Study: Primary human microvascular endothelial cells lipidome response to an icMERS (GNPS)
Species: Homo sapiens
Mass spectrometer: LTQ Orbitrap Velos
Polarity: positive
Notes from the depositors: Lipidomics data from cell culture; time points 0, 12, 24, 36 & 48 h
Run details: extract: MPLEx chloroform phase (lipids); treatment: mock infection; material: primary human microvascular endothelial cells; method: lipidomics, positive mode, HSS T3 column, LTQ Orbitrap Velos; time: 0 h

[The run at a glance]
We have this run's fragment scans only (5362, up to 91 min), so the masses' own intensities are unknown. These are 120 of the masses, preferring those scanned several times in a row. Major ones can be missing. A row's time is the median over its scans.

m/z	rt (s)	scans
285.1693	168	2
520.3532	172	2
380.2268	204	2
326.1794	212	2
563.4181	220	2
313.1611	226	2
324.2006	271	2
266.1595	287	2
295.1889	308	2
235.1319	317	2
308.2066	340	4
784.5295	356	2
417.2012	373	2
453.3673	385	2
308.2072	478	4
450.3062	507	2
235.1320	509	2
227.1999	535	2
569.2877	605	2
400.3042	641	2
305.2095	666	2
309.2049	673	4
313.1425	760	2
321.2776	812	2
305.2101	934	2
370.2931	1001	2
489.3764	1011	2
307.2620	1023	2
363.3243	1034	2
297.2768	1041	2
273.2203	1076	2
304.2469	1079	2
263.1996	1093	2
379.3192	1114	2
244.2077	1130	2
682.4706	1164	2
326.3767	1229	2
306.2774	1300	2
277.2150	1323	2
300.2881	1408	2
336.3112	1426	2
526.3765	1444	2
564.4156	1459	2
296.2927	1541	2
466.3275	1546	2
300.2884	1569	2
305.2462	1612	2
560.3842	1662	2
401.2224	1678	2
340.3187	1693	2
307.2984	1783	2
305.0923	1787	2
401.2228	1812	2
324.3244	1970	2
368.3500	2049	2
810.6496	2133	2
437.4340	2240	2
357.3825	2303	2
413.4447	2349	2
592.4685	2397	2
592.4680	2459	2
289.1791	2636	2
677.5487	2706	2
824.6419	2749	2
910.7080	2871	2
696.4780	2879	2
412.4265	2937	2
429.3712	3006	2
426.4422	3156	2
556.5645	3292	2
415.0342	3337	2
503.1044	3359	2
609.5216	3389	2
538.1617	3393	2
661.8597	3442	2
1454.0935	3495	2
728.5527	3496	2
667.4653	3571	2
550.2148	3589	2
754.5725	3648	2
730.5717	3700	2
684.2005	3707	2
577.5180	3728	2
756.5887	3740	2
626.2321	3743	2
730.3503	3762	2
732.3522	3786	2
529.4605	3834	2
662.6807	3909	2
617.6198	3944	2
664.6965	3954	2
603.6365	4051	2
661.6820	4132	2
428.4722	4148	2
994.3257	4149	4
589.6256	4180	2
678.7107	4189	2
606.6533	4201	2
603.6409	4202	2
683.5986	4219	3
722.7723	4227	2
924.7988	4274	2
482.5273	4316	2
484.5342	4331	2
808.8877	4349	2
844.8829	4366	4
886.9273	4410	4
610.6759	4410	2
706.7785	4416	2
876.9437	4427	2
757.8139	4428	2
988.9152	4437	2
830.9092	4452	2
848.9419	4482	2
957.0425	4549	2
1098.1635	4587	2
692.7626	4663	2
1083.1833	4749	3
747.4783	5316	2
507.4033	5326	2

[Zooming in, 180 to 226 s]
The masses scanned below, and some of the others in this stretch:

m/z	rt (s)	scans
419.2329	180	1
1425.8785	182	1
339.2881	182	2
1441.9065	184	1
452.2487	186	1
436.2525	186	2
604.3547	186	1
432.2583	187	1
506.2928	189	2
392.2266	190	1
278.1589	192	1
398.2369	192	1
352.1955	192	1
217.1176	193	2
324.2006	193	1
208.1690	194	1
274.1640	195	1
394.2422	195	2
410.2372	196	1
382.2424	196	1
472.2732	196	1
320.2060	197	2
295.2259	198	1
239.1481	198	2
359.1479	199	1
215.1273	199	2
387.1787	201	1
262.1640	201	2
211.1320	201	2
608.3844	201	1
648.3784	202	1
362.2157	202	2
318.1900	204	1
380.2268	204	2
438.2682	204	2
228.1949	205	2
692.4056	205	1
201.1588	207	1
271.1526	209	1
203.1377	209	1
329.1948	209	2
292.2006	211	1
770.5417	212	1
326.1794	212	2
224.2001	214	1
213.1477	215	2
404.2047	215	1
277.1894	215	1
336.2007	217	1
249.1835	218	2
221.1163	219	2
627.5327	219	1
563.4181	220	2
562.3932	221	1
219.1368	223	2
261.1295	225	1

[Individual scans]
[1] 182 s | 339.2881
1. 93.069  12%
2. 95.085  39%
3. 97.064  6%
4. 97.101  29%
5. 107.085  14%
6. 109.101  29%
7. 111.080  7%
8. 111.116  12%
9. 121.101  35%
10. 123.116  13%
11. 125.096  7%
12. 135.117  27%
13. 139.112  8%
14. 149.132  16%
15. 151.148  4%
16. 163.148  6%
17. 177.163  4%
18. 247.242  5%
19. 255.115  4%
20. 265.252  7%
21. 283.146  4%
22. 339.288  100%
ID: Ion formula C21H39O3+; adduct and structure open. (p = 1.00).
Annotated peaks:
93.069: C7H9+
95.085: C7H11+
97.064: C6H9O+
97.101: C7H13+
107.085: C8H11+
109.101: C8H13+
111.080: C7H11O+
111.116: C8H15+
121.101: C9H13+
123.116: C9H15+
125.096: C8H13O+
135.117: C10H15+
139.112: C9H15O+
149.132: C11H17+
151.148: C11H19+
163.148: C12H19+
177.163: C13H21+
247.242: C18H31+ (loss of C3H8O3)
265.252: C18H33O+ (loss of C3H6O2)
339.288: C21H39O3+ (precursor)

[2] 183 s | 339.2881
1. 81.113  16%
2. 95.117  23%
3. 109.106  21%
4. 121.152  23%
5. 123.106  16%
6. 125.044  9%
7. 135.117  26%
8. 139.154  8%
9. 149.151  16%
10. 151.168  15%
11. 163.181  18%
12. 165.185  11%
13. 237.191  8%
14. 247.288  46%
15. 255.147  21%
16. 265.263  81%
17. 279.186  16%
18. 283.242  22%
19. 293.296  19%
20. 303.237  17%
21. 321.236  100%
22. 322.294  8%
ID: Tentative composition C21H39O3+. Much of the strong signal is not assigned to this ion.

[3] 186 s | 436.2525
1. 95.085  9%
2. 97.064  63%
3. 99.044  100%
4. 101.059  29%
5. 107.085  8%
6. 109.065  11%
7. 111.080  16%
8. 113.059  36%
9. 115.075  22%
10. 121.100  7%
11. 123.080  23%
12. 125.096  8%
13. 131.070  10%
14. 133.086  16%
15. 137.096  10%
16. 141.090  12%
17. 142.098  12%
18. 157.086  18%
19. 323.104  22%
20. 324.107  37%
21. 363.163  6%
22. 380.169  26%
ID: Tentative composition C20H38NO9+. (p = 0.63).
Annotated peaks:
95.085: C7H11+
97.064: C6H9O+
99.044: C5H7O2+
101.059: C5H9O2+
107.085: C8H11+
109.065: C7H9O+
111.080: C7H11O+
113.059: C6H9O2+
115.075: C6H11O2+
121.100: C9H13+
123.080: C8H11O+
125.096: C8H13O+
131.070: C6H11O3+
133.086: C6H13O3+
137.096: C9H13O+
141.090: C8H13O2+
157.086: C8H13O3+
363.163: C16H27O9+ (loss of C4H11N)

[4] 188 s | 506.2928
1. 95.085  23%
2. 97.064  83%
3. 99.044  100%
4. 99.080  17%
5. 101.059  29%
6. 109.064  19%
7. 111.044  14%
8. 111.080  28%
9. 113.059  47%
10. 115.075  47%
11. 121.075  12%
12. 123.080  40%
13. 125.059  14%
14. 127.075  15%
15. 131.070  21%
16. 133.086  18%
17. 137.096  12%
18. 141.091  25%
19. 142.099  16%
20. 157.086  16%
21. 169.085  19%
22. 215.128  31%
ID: Ranked ion formulas (unconfirmed): C24H44NO10+, score 0.38. By mass alone: 127.075 C7H11O2+, 121.075 C7H9N2+, 95.085 C7H11+.

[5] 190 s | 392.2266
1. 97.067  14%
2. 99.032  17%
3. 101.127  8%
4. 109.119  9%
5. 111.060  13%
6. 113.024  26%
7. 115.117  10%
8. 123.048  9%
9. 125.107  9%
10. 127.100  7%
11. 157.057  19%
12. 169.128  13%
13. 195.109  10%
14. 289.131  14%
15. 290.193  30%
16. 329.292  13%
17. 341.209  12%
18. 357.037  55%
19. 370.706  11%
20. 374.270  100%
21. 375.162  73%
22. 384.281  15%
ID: By mass alone: 125.107 C7H13N2+, 113.024 C5H5O3+.

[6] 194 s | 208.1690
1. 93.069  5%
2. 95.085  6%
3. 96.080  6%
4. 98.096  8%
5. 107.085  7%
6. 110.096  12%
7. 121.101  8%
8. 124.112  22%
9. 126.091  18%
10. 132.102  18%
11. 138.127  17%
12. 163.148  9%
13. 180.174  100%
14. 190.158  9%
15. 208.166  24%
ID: Ion formula C13H22NO+; adduct and structure open. (p = 0.95).
Annotated peaks:
93.069: C7H9+
95.085: C7H11+
96.080: C6H10N+
98.096: C6H12N+
107.085: C8H11+
110.096: C7H12N+ (loss of C6H10O)
121.101: C9H13+ (loss of C4H9NO)
124.112: C8H14N+ (loss of C5H8O)
126.091: C7H12NO+ (loss of C6H10)
138.127: C9H16N+ (loss of C4H6O)
163.148: C12H19+ (loss of CH3NO)
180.174: C12H22N+ (loss of CO)
190.158: C13H20N+ (loss of H2O)

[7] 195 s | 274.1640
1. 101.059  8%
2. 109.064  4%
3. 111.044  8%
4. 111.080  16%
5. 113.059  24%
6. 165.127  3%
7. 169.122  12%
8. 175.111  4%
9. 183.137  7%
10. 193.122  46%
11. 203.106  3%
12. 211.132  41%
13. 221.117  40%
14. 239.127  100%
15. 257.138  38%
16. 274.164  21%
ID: Ion C13H24NO5+, likely [M+NH4]+ of C13H20O5; structure open. (p = 0.98).
Chance of each structure for C13H20O5 [M+NH4]+:
23% CC1CC(C)(C2OC(=O)C(C)C(O)C2C)OC1=O
8% CC(=O)C1(C)CC2(O)CC(C)(C(C)=O)OC2(C)O1
69% other
Annotated peaks:
101.059: C5H9O2+
111.044: C6H7O2+
111.080: C7H11O+
113.059: C6H9O2+
169.122: C10H17O2+
183.137: C11H19O2+ (loss of C2H5NO3)
193.122: C12H17O2+
211.132: C12H19O3+ (loss of CH5NO2)
221.117: C13H17O3+ (loss of 2 H2O + NH3)
239.127: C13H19O4+ (loss of H2O + NH3)
257.138: C13H21O5+ (loss of NH3)
274.164: C13H24NO5+ (precursor)

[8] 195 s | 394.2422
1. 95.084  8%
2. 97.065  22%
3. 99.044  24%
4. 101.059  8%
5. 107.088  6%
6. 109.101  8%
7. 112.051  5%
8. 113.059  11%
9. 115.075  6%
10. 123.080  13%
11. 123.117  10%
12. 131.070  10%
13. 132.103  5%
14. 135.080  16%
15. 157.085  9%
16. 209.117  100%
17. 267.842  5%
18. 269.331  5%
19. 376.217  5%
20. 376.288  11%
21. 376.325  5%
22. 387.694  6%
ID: Ranked ion formulas (unconfirmed): C18H36NO8+, score 0.61. Under C18H36NO8+: fragments: 209.117 C12H17O3+, 157.085 C8H13O3+, 135.080 C9H11O+, 131.070 C6H11O3+, 123.117 C9H15+, 123.080 C8H11O+, 115.075 C6H11O2+, 113.059 C6H9O2+, 109.101 C8H13+, 101.059 C5H9O2+, 99.044 C5H7O2+, 97.065 C6H9O+, 95.084 C7H11+.

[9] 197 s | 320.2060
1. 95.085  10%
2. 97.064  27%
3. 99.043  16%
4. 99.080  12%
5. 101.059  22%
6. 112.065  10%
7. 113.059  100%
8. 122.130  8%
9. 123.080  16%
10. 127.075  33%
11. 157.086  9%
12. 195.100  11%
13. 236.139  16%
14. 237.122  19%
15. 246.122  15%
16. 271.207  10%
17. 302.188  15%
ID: Ion C15H30NO6+, likely [M+NH4]+ of C15H26O6; structure open. (p = 0.72).
Annotated peaks:
95.085: C7H11+
97.064: C6H9O+
99.043: C5H7O2+
99.080: C6H11O+
101.059: C5H9O2+
113.059: C6H9O2+
123.080: C8H11O+
127.075: C7H11O2+
157.086: C8H13O3+
236.139: C14H20O3+•

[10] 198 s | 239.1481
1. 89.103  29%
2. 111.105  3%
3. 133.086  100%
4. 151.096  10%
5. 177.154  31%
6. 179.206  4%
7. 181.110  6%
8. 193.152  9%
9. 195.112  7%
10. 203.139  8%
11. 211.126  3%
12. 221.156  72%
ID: Tentative composition C10H23O6+. Much of the strong signal is not assigned to this ion.

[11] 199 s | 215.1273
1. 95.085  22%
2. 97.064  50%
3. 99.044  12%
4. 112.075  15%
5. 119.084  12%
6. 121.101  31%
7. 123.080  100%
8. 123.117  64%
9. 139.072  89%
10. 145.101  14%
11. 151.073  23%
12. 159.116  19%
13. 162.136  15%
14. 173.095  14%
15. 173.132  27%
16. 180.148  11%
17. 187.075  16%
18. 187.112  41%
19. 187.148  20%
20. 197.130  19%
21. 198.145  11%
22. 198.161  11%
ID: Tentative composition C11H19O4+. This spectrum alone may not be enough to confirm it.

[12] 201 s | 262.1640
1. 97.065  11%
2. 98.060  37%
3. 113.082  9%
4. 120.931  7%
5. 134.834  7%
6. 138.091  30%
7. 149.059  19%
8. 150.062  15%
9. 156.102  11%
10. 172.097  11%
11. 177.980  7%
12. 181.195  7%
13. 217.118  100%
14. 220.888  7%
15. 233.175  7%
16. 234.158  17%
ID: By mass alone: 172.097 C8H14NO3+, 156.102 C8H14NO2+.

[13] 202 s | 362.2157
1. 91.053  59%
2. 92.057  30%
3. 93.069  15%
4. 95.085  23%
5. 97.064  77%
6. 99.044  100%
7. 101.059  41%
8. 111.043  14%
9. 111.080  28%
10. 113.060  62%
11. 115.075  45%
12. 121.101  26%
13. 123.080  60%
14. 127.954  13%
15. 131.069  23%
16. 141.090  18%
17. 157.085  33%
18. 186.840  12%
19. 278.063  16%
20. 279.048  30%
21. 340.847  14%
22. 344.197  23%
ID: Ion C17H32NO7+, likely [M+NH4]+ of C17H28O7; structure open. (p = 0.70).
Chance of each structure for C17H28O7 [M+NH4]+:
6% C=C(C)C(O)(C1COC(C)(C)O1)C(OC(C)=O)C1COC(C)(C)O1
5% Monic acid A, CC(=CC(=O)O)CC1OCC(CC2OC2C(C)C(C)O)C(O)C1O
89% other
Annotated peaks:
91.053: C7H7+
93.069: C7H9+
95.085: C7H11+
97.064: C6H9O+
99.044: C5H7O2+
101.059: C5H9O2+
111.043: C6H7O2+
111.080: C7H11O+
113.060: C6H9O2+
115.075: C6H11O2+
121.101: C9H13+
123.080: C8H11O+
131.069: C6H11O3+
141.090: C8H13O2+
157.085: C8H13O3+

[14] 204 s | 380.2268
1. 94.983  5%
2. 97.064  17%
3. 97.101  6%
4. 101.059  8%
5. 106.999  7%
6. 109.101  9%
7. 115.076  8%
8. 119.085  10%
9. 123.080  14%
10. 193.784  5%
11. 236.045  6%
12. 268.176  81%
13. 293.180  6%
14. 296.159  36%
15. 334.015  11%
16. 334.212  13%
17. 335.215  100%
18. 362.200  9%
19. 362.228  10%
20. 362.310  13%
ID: Tentative composition C17H34NO8+. Another ion of the same compound would help confirm this.

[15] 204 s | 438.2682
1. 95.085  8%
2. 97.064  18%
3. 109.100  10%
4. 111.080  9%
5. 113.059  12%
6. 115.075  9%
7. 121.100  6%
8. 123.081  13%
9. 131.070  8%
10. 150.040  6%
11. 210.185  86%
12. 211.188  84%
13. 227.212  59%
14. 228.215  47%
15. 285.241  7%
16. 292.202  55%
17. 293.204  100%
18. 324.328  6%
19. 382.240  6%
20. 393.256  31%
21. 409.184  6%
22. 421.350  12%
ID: By mass alone: 123.081 C8H11O+, 121.100 C9H13+, 111.080 C7H11O+, 109.100 C8H13+, 95.085 C7H11+.

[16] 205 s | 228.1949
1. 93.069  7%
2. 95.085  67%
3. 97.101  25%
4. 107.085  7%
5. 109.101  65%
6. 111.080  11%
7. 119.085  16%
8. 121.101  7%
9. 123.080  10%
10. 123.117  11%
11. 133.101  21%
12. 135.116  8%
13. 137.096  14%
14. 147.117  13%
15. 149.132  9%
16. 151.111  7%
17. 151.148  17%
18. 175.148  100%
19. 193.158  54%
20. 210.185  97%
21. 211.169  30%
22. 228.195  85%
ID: Ion formula C13H26NO2+; adduct and structure open. (p = 1.00). Likely class: Fatty Acyls.
Annotated peaks:
93.069: C7H9+
95.085: C7H11+
97.101: C7H13+
107.085: C8H11+
109.101: C8H13+
111.080: C7H11O+
119.085: C9H11+
121.101: C9H13+
123.080: C8H11O+
123.117: C9H15+
133.101: C10H13+
135.116: C10H15+
147.117: C11H15+
149.132: C11H17+
151.111: C10H15O+
151.148: C11H19+ (loss of C2H7NO2)
175.148: C13H19+ (loss of 2 H2O + NH3)
193.158: C13H21O+ (loss of H2O + NH3)
210.185: C13H24NO+ (loss of H2O)
211.169: C13H23O2+ (loss of NH3)
228.195: C13H26NO2+ (precursor)

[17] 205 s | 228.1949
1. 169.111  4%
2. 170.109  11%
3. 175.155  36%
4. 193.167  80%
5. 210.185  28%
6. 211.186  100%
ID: Ion formula C13H26NO2+; adduct and structure open. This scan alone may not settle the call. Much of the strong signal is not assigned to this ion.

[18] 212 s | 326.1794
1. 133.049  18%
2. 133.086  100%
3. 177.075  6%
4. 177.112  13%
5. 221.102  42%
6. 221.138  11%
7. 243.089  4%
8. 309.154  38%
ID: [M+NH4]+ of C13H24O8; a weak lead is 1,3,6,9,12,15,18-heptaoxacycloicosan-2-one, O=C1OCCOCCOCCOCCOCCOCCO1 or something close to it. (p = 0.51).
Chance of each structure for C13H24O8 [M+NH4]+:
45% 1,3,6,9,12,15,18-heptaoxacycloicosan-2-one, O=C1OCCOCCOCCOCCOCCOCCO1
5% 1,4,7,10,13,16-hexaoxacyclooctadecane-2-carboxylic acid, O=C(O)C1COCCOCCOCCOCCOCCO1
50% other
Annotated peaks:
133.049: C5H9O4+
133.086: C6H13O3+
177.075: C7H13O5+
177.112: C8H17O4+
221.102: C9H17O6+
221.138: C10H21O5+
309.154: C13H25O8+ (loss of NH3)

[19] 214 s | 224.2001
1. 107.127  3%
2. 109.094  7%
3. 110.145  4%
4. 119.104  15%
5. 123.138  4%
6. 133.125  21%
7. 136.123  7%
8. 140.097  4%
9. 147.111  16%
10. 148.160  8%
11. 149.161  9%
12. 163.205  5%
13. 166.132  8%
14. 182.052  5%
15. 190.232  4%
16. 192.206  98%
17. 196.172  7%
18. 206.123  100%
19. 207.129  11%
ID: Tentative composition C14H26NO+. Much of the strong signal is not assigned to this ion.

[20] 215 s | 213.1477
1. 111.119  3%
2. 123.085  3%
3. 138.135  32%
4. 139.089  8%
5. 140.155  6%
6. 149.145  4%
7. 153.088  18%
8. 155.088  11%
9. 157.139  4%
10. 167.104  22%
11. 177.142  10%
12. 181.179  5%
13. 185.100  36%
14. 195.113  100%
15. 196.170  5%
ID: Tentative composition C12H21O3+. This scan alone may not settle the call. Much of the strong signal is not assigned to this ion.

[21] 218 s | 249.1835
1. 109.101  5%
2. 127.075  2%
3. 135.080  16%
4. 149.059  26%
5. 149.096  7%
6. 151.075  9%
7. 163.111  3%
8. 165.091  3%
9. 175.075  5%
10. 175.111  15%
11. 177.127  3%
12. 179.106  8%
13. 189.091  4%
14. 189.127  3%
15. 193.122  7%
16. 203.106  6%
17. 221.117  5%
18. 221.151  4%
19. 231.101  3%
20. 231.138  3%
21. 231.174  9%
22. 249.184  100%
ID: Ion formula C16H25O2+; adduct and structure open. (p = 1.00).
Annotated peaks:
109.101: C8H13+
127.075: C7H11O2+
135.080: C9H11O+
149.059: C9H9O2+
149.096: C10H13O+
151.075: C9H11O2+ (loss of C7H14)
163.111: C11H15O+ (loss of C5H10O)
165.091: C10H13O2+ (loss of C6H12)
175.111: C12H15O+ (loss of C4H10O)
177.127: C12H17O+ (loss of C4H8O)
179.106: C11H15O2+ (loss of C5H10)
189.127: C13H17O+ (loss of C3H8O)
193.122: C12H17O2+ (loss of C4H8)
231.174: C16H23O+ (loss of H2O)
249.184: C16H25O2+ (precursor)

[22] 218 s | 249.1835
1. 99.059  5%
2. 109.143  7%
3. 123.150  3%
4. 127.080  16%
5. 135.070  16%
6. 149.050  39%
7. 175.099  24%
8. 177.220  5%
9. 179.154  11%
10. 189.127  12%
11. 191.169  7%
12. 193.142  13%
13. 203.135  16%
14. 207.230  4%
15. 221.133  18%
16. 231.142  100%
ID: Tentative composition C16H25O2+. This scan alone may not settle the call. Much of the strong signal is not assigned to this ion.

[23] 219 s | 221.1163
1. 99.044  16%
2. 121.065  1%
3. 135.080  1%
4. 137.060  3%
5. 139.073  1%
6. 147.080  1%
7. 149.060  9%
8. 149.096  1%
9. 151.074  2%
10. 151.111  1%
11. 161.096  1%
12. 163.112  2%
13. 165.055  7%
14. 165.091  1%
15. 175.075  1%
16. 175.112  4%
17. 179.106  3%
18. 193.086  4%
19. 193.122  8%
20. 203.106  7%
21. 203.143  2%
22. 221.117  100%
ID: Ion formula C13H17O3+; adduct and structure open. (p = 1.00).
Annotated peaks:
99.044: C5H7O2+
121.065: C8H9O+
135.080: C9H11O+ (loss of C4H6O2)
137.060: C8H9O2+ (loss of C5H8O)
147.080: C10H11O+ (loss of C3H6O2)
149.060: C9H9O2+ (loss of C4H8O)
149.096: C10H13O+ (loss of C3H4O2)
151.111: C10H15O+ (loss of C3H2O2)
161.096: C11H13O+ (loss of C2H4O2)
163.112: C11H15O+ (loss of C2H2O2)
165.055: C9H9O3+ (loss of C4H8)
165.091: C10H13O2+ (loss of C3H4O)
175.075: C11H11O2+ (loss of C2H6O)
175.112: C12H15O+ (loss of CH2O2)
179.106: C11H15O2+ (loss of C2H2O)
193.086: C11H13O3+ (loss of C2H4)
193.122: C12H17O2+ (loss of CO)
203.106: C13H15O2+ (loss of H2O)
221.117: C13H17O3+ (precursor)

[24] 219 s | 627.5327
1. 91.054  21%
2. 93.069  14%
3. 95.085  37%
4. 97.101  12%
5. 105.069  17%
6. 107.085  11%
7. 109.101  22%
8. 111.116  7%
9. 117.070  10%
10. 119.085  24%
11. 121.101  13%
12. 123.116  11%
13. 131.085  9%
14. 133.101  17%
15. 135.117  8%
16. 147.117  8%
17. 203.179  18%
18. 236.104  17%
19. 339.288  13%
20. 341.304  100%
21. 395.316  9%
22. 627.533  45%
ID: Ion C41H71O4+, likely [M+H-H2O]+ of C41H72O5; structure open. (p = 0.95). Likely class: Glycerolipids.
Annotated peaks:
91.054: C7H7+
93.069: C7H9+
95.085: C7H11+
97.101: C7H13+
105.069: C8H9+
107.085: C8H11+
109.101: C8H13+
111.116: C8H15+
117.070: C9H9+
119.085: C9H11+
121.101: C9H13+
123.116: C9H15+
131.085: C10H11+
133.101: C10H13+
135.117: C10H15+
147.117: C11H15+
203.179: C15H23+
236.104: C13H16O4+•
339.288: C21H39O3+
341.304: C21H41O3+
395.316: C24H43O4+
627.533: C41H71O4+ (precursor)

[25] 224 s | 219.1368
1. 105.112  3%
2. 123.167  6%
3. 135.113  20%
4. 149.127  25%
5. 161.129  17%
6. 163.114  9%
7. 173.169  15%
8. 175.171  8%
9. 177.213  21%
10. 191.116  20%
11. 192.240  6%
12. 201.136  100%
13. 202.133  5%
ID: Ion formula C14H19O2+; adduct and structure open. This scan alone may not settle the call. Much of the strong signal is not assigned to this ion.

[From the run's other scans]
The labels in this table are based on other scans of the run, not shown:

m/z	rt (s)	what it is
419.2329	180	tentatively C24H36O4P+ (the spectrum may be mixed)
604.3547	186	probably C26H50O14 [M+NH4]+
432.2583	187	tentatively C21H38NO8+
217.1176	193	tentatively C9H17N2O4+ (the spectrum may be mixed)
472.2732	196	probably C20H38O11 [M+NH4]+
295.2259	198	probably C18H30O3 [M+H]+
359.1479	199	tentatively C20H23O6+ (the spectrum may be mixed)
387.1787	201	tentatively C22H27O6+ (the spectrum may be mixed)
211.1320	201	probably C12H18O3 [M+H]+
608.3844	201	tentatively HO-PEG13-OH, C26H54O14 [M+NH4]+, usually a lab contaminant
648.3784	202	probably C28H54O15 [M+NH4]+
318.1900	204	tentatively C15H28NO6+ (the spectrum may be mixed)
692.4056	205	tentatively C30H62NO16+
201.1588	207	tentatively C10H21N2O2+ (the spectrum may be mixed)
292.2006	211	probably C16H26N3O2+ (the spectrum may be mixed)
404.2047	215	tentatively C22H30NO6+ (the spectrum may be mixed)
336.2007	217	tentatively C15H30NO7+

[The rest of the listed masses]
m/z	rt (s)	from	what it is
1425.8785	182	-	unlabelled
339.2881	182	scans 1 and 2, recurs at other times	C21H39O3+ (perhaps background, or a peak's tail)
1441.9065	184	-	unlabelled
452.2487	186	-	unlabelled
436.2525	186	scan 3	tentatively C20H38NO9+
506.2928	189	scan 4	unlabelled
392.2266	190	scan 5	unlabelled
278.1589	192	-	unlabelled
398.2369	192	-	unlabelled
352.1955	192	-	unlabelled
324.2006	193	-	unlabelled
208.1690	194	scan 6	C13H22NO+
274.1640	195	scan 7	probably C13H20O5 [M+NH4]+
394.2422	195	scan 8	unlabelled
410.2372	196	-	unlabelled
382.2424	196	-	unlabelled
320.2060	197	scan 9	probably C15H26O6 [M+NH4]+
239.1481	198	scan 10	tentatively C10H23O6+ (the spectrum may be mixed)
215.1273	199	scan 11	tentatively C11H19O4+
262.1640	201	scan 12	unlabelled
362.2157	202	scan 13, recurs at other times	probably C17H28O7 [M+NH4]+ (perhaps background, or a peak's tail)
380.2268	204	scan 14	tentatively C17H34NO8+
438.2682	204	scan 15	unlabelled
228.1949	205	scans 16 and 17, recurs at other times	C13H26NO2+ (perhaps background, or a peak's tail)
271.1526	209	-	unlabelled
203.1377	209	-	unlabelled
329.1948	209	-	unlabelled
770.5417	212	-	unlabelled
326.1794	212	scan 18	tentatively 1,3,6,9,12,15,18-heptaoxacycloicosan-2-one or an isomer, C13H24O8 [M+NH4]+, usually a lab contaminant
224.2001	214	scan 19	tentatively C14H26NO+ (the spectrum may be mixed)
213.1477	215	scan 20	tentatively C12H21O3+ (the spectrum may be mixed)
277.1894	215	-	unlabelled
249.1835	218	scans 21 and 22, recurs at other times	C16H25O2+ (perhaps background, or a peak's tail)
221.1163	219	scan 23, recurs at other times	C13H17O3+ (perhaps background, or a peak's tail)
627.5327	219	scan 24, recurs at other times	probably C41H72O5 [M+H-H2O]+ (perhaps background, or a peak's tail)
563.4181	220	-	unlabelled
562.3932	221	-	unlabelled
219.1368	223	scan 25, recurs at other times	probably C14H19O2+ (the spectrum may be mixed) (perhaps background, or a peak's tail)
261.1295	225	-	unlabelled